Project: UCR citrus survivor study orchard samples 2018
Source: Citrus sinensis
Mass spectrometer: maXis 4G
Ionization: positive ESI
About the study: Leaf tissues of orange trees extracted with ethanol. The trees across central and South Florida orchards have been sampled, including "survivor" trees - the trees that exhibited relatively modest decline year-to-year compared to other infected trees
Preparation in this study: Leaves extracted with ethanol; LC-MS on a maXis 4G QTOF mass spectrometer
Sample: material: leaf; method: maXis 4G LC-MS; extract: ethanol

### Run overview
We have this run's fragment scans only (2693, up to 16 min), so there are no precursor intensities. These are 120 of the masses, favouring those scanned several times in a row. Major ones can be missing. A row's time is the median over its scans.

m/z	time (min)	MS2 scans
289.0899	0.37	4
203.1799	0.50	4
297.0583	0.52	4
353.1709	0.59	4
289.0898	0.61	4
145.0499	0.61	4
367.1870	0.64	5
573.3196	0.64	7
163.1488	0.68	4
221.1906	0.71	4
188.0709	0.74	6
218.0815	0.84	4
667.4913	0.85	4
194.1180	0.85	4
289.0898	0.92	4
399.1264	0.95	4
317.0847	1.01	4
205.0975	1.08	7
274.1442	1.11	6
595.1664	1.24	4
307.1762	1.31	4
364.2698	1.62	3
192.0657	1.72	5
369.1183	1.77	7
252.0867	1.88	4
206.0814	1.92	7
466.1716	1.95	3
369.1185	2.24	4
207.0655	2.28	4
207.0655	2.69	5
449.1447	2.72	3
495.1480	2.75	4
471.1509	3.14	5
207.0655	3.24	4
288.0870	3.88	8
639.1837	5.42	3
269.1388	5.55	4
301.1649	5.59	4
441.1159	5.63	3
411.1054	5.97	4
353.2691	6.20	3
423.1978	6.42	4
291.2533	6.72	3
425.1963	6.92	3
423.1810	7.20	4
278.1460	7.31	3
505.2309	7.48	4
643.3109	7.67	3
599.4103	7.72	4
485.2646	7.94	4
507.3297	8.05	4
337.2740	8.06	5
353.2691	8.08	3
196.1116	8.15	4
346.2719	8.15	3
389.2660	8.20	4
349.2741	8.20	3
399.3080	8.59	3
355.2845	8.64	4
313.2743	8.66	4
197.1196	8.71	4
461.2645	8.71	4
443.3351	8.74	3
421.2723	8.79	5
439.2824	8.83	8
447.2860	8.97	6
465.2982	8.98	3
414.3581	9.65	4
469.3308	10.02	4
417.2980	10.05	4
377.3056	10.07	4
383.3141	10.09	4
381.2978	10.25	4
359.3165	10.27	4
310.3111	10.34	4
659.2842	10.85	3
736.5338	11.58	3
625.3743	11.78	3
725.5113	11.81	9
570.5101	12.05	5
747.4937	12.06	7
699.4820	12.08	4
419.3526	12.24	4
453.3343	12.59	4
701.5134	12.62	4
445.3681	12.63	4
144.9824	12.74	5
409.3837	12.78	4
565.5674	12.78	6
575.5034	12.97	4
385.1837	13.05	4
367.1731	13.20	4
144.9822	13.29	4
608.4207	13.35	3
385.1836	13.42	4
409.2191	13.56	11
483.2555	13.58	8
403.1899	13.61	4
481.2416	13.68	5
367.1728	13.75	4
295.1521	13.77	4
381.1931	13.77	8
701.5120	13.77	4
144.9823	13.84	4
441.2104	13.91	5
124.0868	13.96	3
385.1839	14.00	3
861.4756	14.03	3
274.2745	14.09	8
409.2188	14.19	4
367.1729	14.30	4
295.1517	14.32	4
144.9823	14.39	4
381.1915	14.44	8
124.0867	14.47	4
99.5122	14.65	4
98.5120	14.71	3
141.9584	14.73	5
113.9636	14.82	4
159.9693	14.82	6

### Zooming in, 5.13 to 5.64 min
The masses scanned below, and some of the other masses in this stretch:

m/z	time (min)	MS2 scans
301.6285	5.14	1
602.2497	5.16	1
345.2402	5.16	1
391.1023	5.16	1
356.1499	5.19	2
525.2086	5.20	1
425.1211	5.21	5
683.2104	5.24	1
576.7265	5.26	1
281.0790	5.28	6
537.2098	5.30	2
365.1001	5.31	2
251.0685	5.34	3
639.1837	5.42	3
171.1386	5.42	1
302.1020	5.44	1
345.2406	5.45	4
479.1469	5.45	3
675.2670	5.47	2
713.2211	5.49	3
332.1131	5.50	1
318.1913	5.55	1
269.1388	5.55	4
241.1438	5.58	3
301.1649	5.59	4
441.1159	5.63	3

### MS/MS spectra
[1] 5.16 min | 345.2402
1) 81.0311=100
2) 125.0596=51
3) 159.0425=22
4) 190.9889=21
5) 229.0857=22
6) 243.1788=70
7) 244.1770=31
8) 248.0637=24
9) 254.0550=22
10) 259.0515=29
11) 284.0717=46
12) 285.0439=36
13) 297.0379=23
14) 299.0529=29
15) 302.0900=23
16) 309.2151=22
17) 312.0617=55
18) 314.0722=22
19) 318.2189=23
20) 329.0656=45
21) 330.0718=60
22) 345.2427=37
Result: Tentative composition C20H34NaO3+. This scan alone may not settle the call.

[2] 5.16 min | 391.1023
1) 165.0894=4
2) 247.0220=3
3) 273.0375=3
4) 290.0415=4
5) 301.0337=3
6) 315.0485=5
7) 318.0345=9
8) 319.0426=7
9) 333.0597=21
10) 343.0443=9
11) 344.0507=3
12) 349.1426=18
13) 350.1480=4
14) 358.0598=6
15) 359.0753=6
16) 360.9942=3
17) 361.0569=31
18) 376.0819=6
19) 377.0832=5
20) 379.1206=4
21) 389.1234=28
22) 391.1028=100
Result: Likely formula C19H18O9 ([M+H]+, ion C19H19O9+).

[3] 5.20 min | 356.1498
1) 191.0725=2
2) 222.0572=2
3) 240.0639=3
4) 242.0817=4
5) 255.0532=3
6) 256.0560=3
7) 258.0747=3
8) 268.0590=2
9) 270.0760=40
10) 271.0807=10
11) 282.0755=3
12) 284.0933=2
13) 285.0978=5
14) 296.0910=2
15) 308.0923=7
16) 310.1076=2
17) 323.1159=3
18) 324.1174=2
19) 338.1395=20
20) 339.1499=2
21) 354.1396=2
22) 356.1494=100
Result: Tentatively Marshmine, C=C(C)C(O)Cc1c(OC)cc(O)c2c(=O)c3cccc(O)c3n(C)c12 or a related isomer (C20H21NO5, [M+H]+). Estimated probability 0.51. Likely class: Quinolines and derivatives.
Fragment ions:
- 356.1494 = C20H22NO5+ (precursor)
- 338.1395 = C20H20NO4+
- 310.1076 = C18H16NO4+
- 308.0923 = C18H14NO4+
- 296.0910 = C17H14NO4+
- 282.0755 = C16H12NO4+
- 270.0760 = C15H12NO4+
- 242.0817 = C14H12NO3+
Structure candidates for C20H21NO5 [M+H]+, most likely first:
- Marshmine, C=C(C)C(O)Cc1c(OC)cc(O)c2c(=O)c3cccc(O)c3n(C)c12 0.34
- COc1cc2c(c3c(=O)c4cccc(O)c4n(C)c13)OC(C)(C)C(O)C2 (in silico) 0.03
- not listed 0.63

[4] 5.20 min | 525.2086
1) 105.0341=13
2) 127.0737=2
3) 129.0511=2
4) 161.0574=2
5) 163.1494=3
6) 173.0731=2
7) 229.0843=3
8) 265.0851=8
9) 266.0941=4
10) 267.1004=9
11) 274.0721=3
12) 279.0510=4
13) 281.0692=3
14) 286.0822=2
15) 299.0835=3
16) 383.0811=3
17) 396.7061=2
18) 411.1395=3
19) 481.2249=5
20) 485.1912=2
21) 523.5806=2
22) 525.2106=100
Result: Likely formula C27H34O9 ([M+Na]+, ion C27H34NaO9+). This ion alone may not settle the call. Estimated probability 0.75.
Fragment ions:
- 525.2106 = C27H34NaO9+ (precursor)
- 286.0822 = C14H15NaO5+•
- 279.0510 = C13H11O7+
- 267.1004 = C15H16NaO3+
- 266.0941 = C17H14O3+•
- 265.0851 = C17H13O3+
- 229.0843 = C12H14NaO3+
- 161.0574 = C8H10NaO2+
- 127.0737 = C5H12NaO2+
- 105.0341 = C7H5O+

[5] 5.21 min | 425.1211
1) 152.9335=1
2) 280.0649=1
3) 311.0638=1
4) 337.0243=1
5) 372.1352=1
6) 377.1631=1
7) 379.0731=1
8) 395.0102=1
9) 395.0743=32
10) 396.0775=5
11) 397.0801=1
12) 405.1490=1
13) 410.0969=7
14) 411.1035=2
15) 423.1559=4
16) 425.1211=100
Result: Likely formula C21H22O8 ([M+Na]+, ion C21H22NaO8+). This scan alone may not settle the call. Estimated probability 0.78.
Fragment ions:
- 425.1211 = C21H22NaO8+ (precursor)
- 410.0969 = C20H19NaO8+•
- 395.0743 = C19H16NaO8+

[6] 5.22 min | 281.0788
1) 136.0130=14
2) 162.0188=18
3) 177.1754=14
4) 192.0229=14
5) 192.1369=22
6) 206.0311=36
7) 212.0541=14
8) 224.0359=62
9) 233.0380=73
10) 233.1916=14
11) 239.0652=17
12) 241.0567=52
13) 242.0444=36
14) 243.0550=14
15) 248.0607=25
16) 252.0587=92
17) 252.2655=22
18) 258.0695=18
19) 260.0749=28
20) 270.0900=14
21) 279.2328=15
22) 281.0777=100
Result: Tentative composition C15H14NaO4+. This scan alone may not settle the call. Much of the strong signal is not assigned to this ion.

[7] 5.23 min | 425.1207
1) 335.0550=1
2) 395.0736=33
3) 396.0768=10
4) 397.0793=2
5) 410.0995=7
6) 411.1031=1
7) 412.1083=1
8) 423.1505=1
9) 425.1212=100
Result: Likely formula C21H22O8 ([M+Na]+, ion C21H22NaO8+). This scan alone may not settle the call. Estimated probability 0.78.
Fragment ions:
- 425.1212 = C21H22NaO8+ (precursor)
- 395.0736 = C19H16NaO8+

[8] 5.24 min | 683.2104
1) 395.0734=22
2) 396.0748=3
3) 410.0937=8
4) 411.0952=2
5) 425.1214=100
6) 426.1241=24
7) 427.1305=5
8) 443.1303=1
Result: Formula: undetermined. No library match.

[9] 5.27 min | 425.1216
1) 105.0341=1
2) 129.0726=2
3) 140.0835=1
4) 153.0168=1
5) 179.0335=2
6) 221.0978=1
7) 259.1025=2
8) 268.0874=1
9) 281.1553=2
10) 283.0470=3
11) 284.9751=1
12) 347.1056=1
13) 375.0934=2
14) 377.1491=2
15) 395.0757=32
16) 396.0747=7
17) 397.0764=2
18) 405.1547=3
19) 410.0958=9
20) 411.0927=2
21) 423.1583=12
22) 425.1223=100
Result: Likely formula C21H22O8 ([M+Na]+, ion C21H22NaO8+).

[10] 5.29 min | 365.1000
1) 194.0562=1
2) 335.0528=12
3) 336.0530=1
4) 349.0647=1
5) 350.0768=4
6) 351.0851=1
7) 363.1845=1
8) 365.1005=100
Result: Tentatively 6-Demethoxytangeretin, COc1ccc(-c2cc(=O)c3c(OC)cc(OC)c(OC)c3o2)cc1 or a related isomer (C19H18O6, [M+Na]+). Estimated probability 0.62. Likely class: Flavonoids.
Fragment ions:
- 365.1005 = C19H18NaO6+ (precursor)
- 351.0851 = C18H16NaO6+
- 350.0768 = C18H15NaO6+•
- 335.0528 = C17H12NaO6+

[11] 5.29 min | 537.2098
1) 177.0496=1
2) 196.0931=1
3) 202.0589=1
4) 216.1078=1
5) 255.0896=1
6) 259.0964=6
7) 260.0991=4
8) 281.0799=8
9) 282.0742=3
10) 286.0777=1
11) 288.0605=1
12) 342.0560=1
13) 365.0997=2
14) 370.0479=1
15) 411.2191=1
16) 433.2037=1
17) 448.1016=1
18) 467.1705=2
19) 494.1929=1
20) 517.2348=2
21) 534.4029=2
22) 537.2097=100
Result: Tentative composition C28H34NaO9+. This scan alone may not settle the call.

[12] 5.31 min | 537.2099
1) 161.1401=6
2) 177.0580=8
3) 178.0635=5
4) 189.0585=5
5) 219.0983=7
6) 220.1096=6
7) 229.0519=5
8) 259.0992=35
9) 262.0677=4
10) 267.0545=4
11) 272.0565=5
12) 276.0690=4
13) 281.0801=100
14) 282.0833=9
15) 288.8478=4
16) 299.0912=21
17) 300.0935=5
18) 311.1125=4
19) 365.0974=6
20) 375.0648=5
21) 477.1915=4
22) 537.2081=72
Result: Tentative composition C28H34NaO9+. This scan alone may not settle the call. Estimated probability 0.81.
Fragment ions:
- 537.2081 = C28H34NaO9+ (precursor)
- 477.1915 = C28H29O7+
- 299.0912 = C17H15O5+
- 281.0801 = C17H13O4+
- 219.0983 = C11H16NaO3+

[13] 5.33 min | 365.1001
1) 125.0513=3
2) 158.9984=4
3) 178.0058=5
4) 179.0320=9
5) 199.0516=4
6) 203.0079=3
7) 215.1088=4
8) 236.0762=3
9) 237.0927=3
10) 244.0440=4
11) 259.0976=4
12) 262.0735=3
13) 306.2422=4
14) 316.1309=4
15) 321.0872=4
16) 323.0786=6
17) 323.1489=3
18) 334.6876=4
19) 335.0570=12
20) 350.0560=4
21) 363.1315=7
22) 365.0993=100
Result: Tentative composition C19H18NaO6+.

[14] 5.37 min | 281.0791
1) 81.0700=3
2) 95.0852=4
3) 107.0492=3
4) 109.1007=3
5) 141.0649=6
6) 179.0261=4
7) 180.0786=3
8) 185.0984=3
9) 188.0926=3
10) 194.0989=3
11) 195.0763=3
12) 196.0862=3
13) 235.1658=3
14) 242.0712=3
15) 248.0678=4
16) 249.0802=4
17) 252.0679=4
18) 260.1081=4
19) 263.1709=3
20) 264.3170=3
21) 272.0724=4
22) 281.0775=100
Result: Tentative composition C15H14NaO4+. Possibly formed in the source.

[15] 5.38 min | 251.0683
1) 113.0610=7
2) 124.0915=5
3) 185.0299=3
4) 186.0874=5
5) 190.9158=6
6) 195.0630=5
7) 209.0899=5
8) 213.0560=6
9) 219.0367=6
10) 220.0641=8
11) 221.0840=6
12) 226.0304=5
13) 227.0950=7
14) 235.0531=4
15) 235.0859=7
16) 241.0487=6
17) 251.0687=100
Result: Composition C14H12NaO3+; not identified further. This ion alone may not settle the call.

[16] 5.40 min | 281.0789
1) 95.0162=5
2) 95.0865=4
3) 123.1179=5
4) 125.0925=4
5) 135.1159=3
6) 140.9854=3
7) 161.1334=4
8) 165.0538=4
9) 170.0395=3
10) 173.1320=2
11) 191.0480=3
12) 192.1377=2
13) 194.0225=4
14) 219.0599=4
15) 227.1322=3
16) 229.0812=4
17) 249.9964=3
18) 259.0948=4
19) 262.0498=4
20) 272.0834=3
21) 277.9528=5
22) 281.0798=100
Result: Tentative composition C15H14NaO4+. Possibly formed in the source.

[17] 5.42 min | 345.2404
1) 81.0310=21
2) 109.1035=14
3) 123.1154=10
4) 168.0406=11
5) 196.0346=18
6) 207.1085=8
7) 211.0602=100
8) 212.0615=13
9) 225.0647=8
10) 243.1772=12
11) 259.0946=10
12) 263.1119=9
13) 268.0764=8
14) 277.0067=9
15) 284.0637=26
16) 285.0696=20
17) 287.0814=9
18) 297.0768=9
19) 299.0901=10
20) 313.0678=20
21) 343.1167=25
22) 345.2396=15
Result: Tentative composition C20H34NaO3+. This scan alone may not settle the call. Much of the strong signal is not assigned to this ion.

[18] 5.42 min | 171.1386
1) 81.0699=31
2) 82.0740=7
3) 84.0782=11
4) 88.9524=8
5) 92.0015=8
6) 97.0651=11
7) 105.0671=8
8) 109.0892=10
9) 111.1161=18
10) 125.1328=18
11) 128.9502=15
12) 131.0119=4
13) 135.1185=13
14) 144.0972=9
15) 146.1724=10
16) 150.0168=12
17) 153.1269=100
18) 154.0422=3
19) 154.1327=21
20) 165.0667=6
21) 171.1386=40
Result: Likely formula C10H18O2 ([M+H]+, ion C10H19O2+). Estimated probability 0.84.
Fragment ions:
- 171.1386 = C10H19O2+ (precursor)
- 153.1269 = C10H17O+
- 125.1328 = C9H17+
- 111.1161 = C8H15+
- 97.0651 = C6H9O+
- 81.0699 = C6H9+

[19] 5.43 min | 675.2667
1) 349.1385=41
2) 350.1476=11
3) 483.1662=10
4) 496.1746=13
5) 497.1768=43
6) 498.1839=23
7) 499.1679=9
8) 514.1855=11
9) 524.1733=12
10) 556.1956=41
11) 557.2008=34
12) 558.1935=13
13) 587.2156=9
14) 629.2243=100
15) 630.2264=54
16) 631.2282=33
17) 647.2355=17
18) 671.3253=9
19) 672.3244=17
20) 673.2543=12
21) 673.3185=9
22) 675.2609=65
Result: Neutral losses: C2H4 to 647.2355, C2H6O to 629.2243. Formula: undetermined. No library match.

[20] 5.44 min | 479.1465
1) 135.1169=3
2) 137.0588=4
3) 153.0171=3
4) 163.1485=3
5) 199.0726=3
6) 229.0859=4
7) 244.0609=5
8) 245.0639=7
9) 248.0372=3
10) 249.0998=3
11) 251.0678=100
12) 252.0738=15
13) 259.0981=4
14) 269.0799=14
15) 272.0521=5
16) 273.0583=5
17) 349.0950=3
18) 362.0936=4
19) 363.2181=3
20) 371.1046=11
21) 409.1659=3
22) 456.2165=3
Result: Composition C28H24NaO6+; not identified further. This scan alone may not settle the call. Estimated probability 0.96.
Fragment ions:
- 371.1046 = C25H16NaO2+
- 251.0678 = C14H12NaO3+

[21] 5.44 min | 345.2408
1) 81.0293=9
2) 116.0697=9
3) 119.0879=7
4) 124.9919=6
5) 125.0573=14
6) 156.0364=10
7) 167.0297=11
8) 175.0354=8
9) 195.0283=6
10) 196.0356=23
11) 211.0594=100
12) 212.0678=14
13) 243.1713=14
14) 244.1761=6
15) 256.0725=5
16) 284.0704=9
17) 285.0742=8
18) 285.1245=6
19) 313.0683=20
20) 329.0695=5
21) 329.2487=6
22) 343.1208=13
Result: Composition C20H34NaO3+; not identified further. This scan alone may not settle the call. Much of the strong signal is not assigned to this ion.

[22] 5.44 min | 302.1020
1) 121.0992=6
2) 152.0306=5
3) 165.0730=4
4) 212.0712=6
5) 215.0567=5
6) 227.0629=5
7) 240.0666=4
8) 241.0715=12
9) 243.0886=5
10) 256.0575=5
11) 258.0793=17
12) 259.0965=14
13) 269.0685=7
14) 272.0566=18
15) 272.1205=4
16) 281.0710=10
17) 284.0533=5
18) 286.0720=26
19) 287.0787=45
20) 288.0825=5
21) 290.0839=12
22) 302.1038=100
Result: Tentative composition C16H16NO5+.

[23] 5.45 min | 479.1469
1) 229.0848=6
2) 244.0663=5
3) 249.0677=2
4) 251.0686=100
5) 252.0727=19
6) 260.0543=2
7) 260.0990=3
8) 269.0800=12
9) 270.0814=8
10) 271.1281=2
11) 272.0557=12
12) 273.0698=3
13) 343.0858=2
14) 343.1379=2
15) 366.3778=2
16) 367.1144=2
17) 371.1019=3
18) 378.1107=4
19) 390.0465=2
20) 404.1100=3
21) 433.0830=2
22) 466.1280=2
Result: Tentative composition C28H24NaO6+. This scan alone may not settle the call. Estimated probability 0.90.
Fragment ions:
- 269.0800 = C16H13O4+
- 251.0686 = C14H12NaO3+

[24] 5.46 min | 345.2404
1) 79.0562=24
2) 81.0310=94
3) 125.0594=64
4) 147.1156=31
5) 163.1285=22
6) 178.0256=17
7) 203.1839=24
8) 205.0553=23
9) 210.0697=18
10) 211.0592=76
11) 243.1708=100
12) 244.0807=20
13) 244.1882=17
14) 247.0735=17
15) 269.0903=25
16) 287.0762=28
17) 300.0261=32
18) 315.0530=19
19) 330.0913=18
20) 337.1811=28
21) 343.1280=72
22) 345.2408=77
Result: Tentative composition C20H34NaO3+.

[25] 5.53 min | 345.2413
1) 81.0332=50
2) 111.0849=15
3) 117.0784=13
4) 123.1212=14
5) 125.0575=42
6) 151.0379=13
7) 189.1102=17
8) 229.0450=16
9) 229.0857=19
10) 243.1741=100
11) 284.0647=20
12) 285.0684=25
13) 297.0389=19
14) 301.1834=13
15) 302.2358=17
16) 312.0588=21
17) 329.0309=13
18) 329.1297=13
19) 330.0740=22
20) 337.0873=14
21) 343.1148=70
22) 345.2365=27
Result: Tentative composition C20H34NaO3+. This scan alone may not settle the call. Much of the strong signal is not assigned to this ion.

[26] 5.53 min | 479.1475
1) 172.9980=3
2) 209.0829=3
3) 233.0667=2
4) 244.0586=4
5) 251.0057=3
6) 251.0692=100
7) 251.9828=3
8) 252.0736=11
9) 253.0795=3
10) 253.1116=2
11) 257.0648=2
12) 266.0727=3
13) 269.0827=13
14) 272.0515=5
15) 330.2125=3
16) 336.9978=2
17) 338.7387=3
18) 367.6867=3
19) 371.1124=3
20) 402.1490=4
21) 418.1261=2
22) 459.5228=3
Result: Composition C28H24NaO6+; not identified further. This scan alone may not settle the call.

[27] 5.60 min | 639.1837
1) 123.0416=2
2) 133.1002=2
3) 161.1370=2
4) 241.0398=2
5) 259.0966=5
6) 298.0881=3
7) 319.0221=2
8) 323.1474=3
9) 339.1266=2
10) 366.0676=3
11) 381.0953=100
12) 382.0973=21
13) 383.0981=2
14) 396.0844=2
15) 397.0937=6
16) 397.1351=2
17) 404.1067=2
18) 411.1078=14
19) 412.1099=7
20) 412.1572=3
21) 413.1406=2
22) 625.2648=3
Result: Tentative composition C33H31N6O4S2+. Estimated probability 0.58.

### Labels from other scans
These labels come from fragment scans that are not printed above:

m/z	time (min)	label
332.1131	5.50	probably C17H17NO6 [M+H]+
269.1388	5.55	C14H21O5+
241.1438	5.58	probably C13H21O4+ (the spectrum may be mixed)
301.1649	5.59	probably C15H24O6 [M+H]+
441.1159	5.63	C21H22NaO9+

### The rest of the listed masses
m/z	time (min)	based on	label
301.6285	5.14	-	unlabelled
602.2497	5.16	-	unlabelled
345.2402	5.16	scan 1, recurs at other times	tentatively C20H34NaO3+ (perhaps background, or a peak's tail)
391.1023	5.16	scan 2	probably C19H18O9 [M+H]+
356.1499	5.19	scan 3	tentatively Marshmine or an isomer, C20H21NO5 [M+H]+
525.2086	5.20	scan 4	probably C27H34O9 [M+Na]+
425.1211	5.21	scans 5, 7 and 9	probably C21H22O8 [M+Na]+
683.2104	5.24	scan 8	unlabelled
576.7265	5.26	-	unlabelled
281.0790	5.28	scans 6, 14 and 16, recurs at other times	tentatively C15H14NaO4+ (the spectrum may be mixed) (perhaps background, or a peak's tail)
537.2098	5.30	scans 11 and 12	tentatively C28H34NaO9+
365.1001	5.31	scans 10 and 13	tentatively 6-Demethoxytangeretin or an isomer, C19H18O6 [M+Na]+
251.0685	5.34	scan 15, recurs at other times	probably C14H12NaO3+ (perhaps background, or a peak's tail)
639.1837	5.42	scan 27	tentatively C33H31N6O4S2+
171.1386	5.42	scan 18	probably C10H18O2 [M+H]+
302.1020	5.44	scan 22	tentatively C16H16NO5+
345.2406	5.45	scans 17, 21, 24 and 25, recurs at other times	tentatively C20H34NaO3+ (the spectrum may be mixed) (perhaps background, or a peak's tail)
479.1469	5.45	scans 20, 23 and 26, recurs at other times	probably C28H24NaO6+ (perhaps background, or a peak's tail)
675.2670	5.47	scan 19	unlabelled
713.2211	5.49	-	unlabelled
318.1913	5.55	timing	probably [M+NH4]+ of the molecule that gives 301.1649 (C15H24O6)

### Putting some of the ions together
- At 5.59 min, 2 masses probably come from one molecule, C15H24O6: 301.1649 [M+H]+ and 318.1913 [M+NH4]+.